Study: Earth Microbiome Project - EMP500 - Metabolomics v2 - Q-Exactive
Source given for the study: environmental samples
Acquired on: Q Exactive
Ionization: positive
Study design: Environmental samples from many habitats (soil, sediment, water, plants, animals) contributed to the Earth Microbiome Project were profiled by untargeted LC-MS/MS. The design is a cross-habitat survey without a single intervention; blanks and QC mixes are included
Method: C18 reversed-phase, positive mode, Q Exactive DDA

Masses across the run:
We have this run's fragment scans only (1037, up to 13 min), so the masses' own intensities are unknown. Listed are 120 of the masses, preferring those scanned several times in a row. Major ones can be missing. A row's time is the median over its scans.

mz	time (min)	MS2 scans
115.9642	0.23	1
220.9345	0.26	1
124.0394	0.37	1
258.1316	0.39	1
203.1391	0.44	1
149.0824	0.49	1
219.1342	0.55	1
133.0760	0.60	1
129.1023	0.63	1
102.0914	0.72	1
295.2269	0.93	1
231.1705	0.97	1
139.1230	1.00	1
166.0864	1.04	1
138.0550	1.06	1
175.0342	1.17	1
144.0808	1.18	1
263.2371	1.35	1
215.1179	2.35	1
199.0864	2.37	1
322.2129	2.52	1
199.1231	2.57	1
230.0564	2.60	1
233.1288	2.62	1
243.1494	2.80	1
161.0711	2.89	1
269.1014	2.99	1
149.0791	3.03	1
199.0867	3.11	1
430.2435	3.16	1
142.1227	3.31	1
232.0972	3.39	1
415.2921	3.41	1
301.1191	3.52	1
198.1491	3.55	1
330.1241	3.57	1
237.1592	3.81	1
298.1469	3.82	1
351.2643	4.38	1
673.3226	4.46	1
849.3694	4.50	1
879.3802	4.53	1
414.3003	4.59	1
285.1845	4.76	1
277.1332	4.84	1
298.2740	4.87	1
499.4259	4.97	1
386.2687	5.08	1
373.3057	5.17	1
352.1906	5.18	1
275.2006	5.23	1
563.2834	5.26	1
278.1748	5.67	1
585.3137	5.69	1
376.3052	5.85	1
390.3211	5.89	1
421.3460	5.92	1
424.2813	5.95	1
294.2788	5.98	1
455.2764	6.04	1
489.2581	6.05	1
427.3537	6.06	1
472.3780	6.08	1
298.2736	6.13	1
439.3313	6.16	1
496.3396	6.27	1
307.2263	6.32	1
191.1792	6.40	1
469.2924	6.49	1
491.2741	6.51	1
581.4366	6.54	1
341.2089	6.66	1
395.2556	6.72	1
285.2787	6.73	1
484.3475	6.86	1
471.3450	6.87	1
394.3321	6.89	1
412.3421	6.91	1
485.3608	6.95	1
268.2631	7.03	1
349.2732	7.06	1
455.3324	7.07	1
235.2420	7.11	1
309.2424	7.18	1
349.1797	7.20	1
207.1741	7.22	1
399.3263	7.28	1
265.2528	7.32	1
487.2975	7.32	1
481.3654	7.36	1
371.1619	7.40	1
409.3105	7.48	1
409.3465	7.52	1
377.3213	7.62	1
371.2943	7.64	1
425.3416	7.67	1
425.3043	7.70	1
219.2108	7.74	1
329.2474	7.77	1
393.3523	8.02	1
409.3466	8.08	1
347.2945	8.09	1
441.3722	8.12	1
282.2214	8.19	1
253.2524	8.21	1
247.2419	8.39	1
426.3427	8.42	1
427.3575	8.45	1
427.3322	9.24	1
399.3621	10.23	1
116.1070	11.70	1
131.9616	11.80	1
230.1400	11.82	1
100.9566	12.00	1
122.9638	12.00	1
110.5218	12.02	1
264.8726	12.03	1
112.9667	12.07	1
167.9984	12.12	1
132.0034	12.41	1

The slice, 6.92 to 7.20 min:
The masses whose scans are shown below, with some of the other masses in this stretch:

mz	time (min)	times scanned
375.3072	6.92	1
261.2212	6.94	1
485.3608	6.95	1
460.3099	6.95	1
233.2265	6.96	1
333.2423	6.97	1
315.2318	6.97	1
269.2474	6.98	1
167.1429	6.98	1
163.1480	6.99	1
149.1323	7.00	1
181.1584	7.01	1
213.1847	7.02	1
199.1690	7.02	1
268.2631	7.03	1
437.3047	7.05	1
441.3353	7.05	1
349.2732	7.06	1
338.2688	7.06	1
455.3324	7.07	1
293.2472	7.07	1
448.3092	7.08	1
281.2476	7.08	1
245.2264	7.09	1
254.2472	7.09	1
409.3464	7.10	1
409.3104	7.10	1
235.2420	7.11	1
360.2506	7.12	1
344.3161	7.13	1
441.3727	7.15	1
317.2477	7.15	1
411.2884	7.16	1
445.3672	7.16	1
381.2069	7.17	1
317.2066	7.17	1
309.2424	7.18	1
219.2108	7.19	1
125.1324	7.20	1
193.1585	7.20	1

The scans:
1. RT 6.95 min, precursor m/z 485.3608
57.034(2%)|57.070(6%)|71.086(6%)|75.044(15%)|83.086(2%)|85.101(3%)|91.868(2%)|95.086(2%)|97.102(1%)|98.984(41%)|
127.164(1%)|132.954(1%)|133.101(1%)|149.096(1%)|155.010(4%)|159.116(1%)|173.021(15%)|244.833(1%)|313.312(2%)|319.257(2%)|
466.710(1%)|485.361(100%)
By mass alone: 85.101 C6H13+, 75.044 C3H7O2+, 71.086 C5H11+, 57.070 C4H9+, 57.034 C3H5O+. Formula: undetermined. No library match.

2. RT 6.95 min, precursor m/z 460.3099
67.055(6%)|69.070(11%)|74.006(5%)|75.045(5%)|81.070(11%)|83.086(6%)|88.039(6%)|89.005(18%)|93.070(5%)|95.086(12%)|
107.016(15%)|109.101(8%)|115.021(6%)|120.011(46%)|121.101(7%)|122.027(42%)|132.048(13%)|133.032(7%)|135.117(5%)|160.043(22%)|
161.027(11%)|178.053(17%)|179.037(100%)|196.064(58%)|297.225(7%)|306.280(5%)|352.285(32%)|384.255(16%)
Ion C24H46NO5S+, likely [M+H]+ of C24H45NO5S; structure open.
Chance of each structure for C24H45NO5S [M+H]+: 20% CCCCCCCCC=CCCCCCCCC(=O)NC(CSCC(O)CO)C(=O)O (in silico) | 80% something else

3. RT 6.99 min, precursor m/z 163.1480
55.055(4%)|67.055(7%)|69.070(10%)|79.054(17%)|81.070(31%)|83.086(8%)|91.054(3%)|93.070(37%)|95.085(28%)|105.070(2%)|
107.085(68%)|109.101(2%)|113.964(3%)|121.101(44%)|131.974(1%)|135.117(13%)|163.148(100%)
Peaks explained: 121.101 C9H13+, 107.085 C8H11+, 93.070 C7H9+. Ion formula C12H19+; adduct and structure open. May be an in-source fragment.

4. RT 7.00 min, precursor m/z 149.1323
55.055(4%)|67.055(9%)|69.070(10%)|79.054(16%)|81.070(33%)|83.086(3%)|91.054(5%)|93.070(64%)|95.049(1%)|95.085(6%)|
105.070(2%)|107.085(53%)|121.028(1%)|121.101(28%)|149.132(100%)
Ion formula C11H17+; adduct and structure open. May be an in-source fragment.

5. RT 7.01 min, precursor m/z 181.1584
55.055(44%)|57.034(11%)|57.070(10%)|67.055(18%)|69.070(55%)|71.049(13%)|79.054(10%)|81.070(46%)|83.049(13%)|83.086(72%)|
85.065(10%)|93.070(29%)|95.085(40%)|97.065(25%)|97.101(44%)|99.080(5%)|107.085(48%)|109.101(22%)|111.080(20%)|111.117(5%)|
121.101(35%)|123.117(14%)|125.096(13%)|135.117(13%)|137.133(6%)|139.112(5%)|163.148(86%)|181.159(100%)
Fragment formulas: 163.148 C12H19+, 83.086 C6H11+, 69.070 C5H9+. Ion formula C12H21O+; adduct and structure open.

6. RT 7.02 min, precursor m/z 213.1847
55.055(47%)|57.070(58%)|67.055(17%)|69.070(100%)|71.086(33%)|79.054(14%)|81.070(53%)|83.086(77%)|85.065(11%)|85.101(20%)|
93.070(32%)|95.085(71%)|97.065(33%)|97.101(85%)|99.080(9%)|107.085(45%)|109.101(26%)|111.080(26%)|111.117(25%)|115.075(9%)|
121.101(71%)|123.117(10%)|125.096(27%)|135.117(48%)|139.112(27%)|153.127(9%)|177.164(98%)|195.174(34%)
Ion formula C13H25O2+; adduct and structure open.
Chance of each structure: 4% 13-Hydroxytridecanoic acid, O=C(O)CCCCCCCCCCCCO as [M+H-H2O]+ | 4% delta-Tridecalactone, CCCCCCCCC1CCCC(=O)O1 as [M+H]+ | 3% 8-hydroxytridecanoic acid, CCCCCC(O)CCCCCCC(=O)O as [M+H-H2O]+ | 89% something else

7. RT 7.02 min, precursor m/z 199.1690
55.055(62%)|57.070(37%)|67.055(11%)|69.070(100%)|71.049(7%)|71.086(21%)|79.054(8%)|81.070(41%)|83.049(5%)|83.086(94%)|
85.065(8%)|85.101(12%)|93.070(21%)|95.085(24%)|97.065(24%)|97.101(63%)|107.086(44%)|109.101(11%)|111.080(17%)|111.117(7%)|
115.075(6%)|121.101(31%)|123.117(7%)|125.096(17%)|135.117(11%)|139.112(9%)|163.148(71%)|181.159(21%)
Assigned ions: 83.086 C6H11+, 69.070 C5H9+. Ion formula C12H23O2+; adduct and structure open.

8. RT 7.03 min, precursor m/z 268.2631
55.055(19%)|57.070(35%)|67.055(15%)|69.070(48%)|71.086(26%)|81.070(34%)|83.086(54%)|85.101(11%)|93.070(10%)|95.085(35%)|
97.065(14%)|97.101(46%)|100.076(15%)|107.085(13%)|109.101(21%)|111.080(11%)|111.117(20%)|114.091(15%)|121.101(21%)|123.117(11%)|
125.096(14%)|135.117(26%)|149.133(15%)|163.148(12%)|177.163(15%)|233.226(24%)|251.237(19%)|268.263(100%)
Assigned product ions: 97.101 C7H13+, 95.085 C7H11+, 83.086 C6H11+, 81.070 C6H9+, 69.070 C5H9+, 57.070 C4H9+. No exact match. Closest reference: FA 18:1 amide ([M+H]+ 282.2791), shifted by -14.0157 (-CH2). So [M+H]+ of C17H33NO. Most simply one CH2 fewer (demethylated form or lower homolog), position undetermined.

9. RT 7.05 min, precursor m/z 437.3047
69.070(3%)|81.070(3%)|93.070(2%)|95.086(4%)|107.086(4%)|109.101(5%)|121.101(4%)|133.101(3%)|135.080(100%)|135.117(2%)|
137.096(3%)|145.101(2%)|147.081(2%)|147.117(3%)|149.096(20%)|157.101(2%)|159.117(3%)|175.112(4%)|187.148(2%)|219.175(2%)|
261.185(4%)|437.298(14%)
Ion formula C29H41O3+; adduct and structure open.

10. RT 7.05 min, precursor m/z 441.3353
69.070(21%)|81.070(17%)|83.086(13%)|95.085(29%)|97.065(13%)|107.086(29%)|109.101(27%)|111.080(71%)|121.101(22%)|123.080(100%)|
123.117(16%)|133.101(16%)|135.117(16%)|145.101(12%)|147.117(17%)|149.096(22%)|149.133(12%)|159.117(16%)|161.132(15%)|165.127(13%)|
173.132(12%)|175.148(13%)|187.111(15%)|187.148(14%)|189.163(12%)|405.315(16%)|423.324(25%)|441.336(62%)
Fragment formulas: 123.080 C8H11O+, 111.080 C7H11O+, 107.086 C8H11+, 95.085 C7H11+. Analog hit: Trametenolic acid | CC(C)=CCCC(C(=O)O)C1CCC2(C)C3=C(CCC12C)C1(C)CCC(O)C(C)(C)C1CC3 | [M+H-H2O]+ | delta +1.9793 | +O -CH2. That gives C29H45O3+. The formula is firmer than the structure.

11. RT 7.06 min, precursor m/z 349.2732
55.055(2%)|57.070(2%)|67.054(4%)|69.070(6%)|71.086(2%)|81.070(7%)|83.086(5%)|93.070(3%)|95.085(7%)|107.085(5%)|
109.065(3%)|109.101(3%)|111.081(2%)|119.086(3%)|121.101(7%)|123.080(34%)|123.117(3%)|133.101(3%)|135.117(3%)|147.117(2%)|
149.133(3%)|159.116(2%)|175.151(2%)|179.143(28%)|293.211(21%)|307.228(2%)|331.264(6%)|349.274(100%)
Ion C22H37O3+, likely [M+H]+ of C22H36O3; structure open.
Chance of each structure for C22H36O3 [M+H]+: 38% 12,15-Epoxy-13,14-dimethyleicosa-10,12,14-trienoic acid, CCCCCc1oc(C=CCCCCCCCCC(=O)O)c(C)c1C | 62% something else

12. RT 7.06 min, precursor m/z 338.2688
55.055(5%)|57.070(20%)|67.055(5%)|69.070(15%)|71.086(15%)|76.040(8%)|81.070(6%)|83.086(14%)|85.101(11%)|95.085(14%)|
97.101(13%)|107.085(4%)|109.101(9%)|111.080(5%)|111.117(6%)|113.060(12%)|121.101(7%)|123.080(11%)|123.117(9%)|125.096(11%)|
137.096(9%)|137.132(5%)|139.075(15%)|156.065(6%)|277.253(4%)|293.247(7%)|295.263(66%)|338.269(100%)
Assigned ions: 295.263 C19H35O2+, 71.086 C5H11+, 69.070 C5H9+, 57.070 C4H9+. Ion C20H36NO3+, likely [M+H]+ of C20H35NO3; structure open.

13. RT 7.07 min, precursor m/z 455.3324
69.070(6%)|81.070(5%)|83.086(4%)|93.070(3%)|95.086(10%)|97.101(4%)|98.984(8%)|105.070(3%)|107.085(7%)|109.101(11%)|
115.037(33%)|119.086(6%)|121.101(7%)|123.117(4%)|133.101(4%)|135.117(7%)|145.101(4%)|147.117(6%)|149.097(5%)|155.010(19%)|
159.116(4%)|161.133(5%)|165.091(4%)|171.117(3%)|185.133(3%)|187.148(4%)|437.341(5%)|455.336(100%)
Ion formula probably C24H48NaO6+. A better scan would help confirm this.

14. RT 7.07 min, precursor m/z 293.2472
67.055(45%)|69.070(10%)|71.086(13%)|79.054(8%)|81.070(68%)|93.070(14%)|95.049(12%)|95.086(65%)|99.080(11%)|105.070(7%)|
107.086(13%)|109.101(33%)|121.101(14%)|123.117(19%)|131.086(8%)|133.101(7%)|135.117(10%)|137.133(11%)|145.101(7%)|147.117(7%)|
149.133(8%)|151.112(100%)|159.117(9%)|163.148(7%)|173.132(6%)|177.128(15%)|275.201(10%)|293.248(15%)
Ion formula C19H33O2+; adduct and structure open.

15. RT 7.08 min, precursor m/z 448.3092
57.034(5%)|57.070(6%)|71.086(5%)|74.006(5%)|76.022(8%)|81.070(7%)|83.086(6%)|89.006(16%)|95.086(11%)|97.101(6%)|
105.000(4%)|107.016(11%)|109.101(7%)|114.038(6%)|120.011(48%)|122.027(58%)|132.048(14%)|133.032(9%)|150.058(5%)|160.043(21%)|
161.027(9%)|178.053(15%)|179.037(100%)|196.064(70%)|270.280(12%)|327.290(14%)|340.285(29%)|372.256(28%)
Peaks explained: 196.064 C6H14NO4S+, 179.037 C6H11O4S+. Formula C23H45NO5S ([M+H]+), rings plus double bonds: 2. No structure assigned.

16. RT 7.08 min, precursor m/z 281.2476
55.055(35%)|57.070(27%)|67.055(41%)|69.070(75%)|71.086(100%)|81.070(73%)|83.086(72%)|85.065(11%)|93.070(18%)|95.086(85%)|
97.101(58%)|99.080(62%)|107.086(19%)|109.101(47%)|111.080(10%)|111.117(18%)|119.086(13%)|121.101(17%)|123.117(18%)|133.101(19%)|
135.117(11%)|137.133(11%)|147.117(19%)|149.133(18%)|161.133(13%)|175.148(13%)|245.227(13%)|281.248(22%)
Assigned ions: 95.086 C7H11+, 81.070 C6H9+, 71.086 C5H11+, 69.070 C5H9+. Ion formula C18H33O2+; adduct and structure open.

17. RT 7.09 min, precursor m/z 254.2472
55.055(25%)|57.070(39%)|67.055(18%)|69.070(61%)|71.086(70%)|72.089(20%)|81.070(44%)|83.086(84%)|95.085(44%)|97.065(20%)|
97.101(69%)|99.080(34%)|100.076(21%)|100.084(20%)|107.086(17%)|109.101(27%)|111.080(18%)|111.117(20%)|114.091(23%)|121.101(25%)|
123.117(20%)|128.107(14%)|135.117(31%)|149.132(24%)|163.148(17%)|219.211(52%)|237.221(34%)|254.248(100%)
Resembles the [M+H]+ spectrum of FA 18:1 amide (m/z 282.2791); the precursor differs by -C2H4. Ion C16H32NO+, neutral C16H31NO. Most simply C2H4 fewer (chain two carbons shorter), position undetermined.

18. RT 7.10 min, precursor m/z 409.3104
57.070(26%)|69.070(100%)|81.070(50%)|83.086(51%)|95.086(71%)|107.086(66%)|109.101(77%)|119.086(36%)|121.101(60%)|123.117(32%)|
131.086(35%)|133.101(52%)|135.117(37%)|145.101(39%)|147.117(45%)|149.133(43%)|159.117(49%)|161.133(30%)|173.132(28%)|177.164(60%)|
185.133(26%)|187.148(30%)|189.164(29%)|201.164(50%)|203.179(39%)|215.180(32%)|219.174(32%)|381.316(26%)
Fragments: 177.164 C13H21+, 121.101 C9H13+, 109.101 C8H13+, 107.086 C8H11+, 95.086 C7H11+, 69.070 C5H9+. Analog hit: methyl betulonate | C=C(C)C1CCC2(C(=O)OC)CCC3(C)C(CCC4C5(C)CCC(=O)C(C)(C)C5CCC43C)C12 | [M+H-H2O]+ | delta -42.0470 | -C3H6. Ion formula C28H41O2+. The formula is firmer than the structure.

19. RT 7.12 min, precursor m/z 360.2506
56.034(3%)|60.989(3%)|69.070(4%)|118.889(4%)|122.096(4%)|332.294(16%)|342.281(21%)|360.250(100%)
Comes out with scan 12, and together they fit one molecule, C20H35NO3, as [M+H]+ there and [M+Na]+ here. So this ion is probably C20H35NNaO3+.

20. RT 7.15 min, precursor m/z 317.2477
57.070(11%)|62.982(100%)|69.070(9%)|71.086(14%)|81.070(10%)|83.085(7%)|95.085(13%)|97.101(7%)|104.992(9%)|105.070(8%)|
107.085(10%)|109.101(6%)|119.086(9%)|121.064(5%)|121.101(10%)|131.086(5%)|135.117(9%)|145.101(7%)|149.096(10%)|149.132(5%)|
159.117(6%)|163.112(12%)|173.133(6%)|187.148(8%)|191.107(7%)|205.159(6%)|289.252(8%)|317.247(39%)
Ion formula probably C21H33O2+.

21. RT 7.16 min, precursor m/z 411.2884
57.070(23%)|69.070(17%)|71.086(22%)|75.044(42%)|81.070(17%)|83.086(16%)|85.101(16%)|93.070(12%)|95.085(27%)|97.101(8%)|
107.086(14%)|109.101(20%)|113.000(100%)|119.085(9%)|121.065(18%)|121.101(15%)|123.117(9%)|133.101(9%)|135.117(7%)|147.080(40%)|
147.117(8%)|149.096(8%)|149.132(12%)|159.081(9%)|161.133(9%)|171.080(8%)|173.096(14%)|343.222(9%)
Ion formula probably C27H39O3+. A better scan would help confirm this.

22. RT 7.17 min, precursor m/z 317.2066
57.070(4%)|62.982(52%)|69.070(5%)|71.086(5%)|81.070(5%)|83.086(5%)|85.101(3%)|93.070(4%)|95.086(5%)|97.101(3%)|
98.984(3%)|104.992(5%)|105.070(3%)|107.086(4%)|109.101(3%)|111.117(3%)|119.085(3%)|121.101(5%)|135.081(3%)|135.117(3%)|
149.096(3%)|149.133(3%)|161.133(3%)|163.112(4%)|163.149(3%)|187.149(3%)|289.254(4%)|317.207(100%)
By mass alone: 121.101 C9H13+, 95.086 C7H11+, 81.070 C6H9+, 71.086 C5H11+, 69.070 C5H9+. Formula: undetermined. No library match.

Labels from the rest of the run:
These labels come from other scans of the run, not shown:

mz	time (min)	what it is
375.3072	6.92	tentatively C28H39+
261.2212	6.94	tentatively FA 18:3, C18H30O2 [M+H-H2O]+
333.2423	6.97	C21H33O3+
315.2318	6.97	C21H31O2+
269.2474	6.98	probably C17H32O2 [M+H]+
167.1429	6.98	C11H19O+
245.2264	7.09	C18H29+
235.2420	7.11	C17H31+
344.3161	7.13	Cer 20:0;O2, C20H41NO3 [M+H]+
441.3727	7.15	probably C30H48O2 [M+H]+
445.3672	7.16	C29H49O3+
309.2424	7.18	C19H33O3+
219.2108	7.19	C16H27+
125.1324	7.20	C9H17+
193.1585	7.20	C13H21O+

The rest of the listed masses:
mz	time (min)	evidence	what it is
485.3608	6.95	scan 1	no label
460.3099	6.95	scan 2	probably C24H45NO5S [M+H]+
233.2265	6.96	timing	probably [M+H-2H2O]+ of the molecule that gives 269.2474 (C17H32O2)
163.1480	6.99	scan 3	C12H19+
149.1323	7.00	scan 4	C11H17+
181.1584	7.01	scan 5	C12H21O+
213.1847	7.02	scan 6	C13H25O2+
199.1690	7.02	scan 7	C12H23O2+
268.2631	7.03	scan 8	probably C17H33NO [M+H]+
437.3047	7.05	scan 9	C29H41O3+
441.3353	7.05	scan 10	C29H45O3+
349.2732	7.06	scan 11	probably C22H36O3 [M+H]+
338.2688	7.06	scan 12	probably C20H35NO3 [M+H]+
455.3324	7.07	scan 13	tentatively C24H48NaO6+
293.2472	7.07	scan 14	C19H33O2+
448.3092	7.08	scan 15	probably C23H45NO5S [M+H]+
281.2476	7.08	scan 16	C18H33O2+
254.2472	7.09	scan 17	probably C16H31NO [M+H]+
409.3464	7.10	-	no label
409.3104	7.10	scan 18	C28H41O2+
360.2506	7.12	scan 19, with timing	probably [M+Na]+ of the molecule that gives 338.2688 (C20H35NO3)
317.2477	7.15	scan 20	tentatively C21H33O2+
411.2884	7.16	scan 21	tentatively C27H39O3+
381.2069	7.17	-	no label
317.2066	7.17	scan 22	no label

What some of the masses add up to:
- At 6.98 min, 2 masses probably come from one molecule, C17H32O2: 269.2474 [M+H]+ and 233.2265 [M+H-2H2O]+.
- At 7.06 min, 2 masses probably come from one molecule, C20H35NO3: 338.2688 [M+H]+ and 360.2506 [M+Na]+.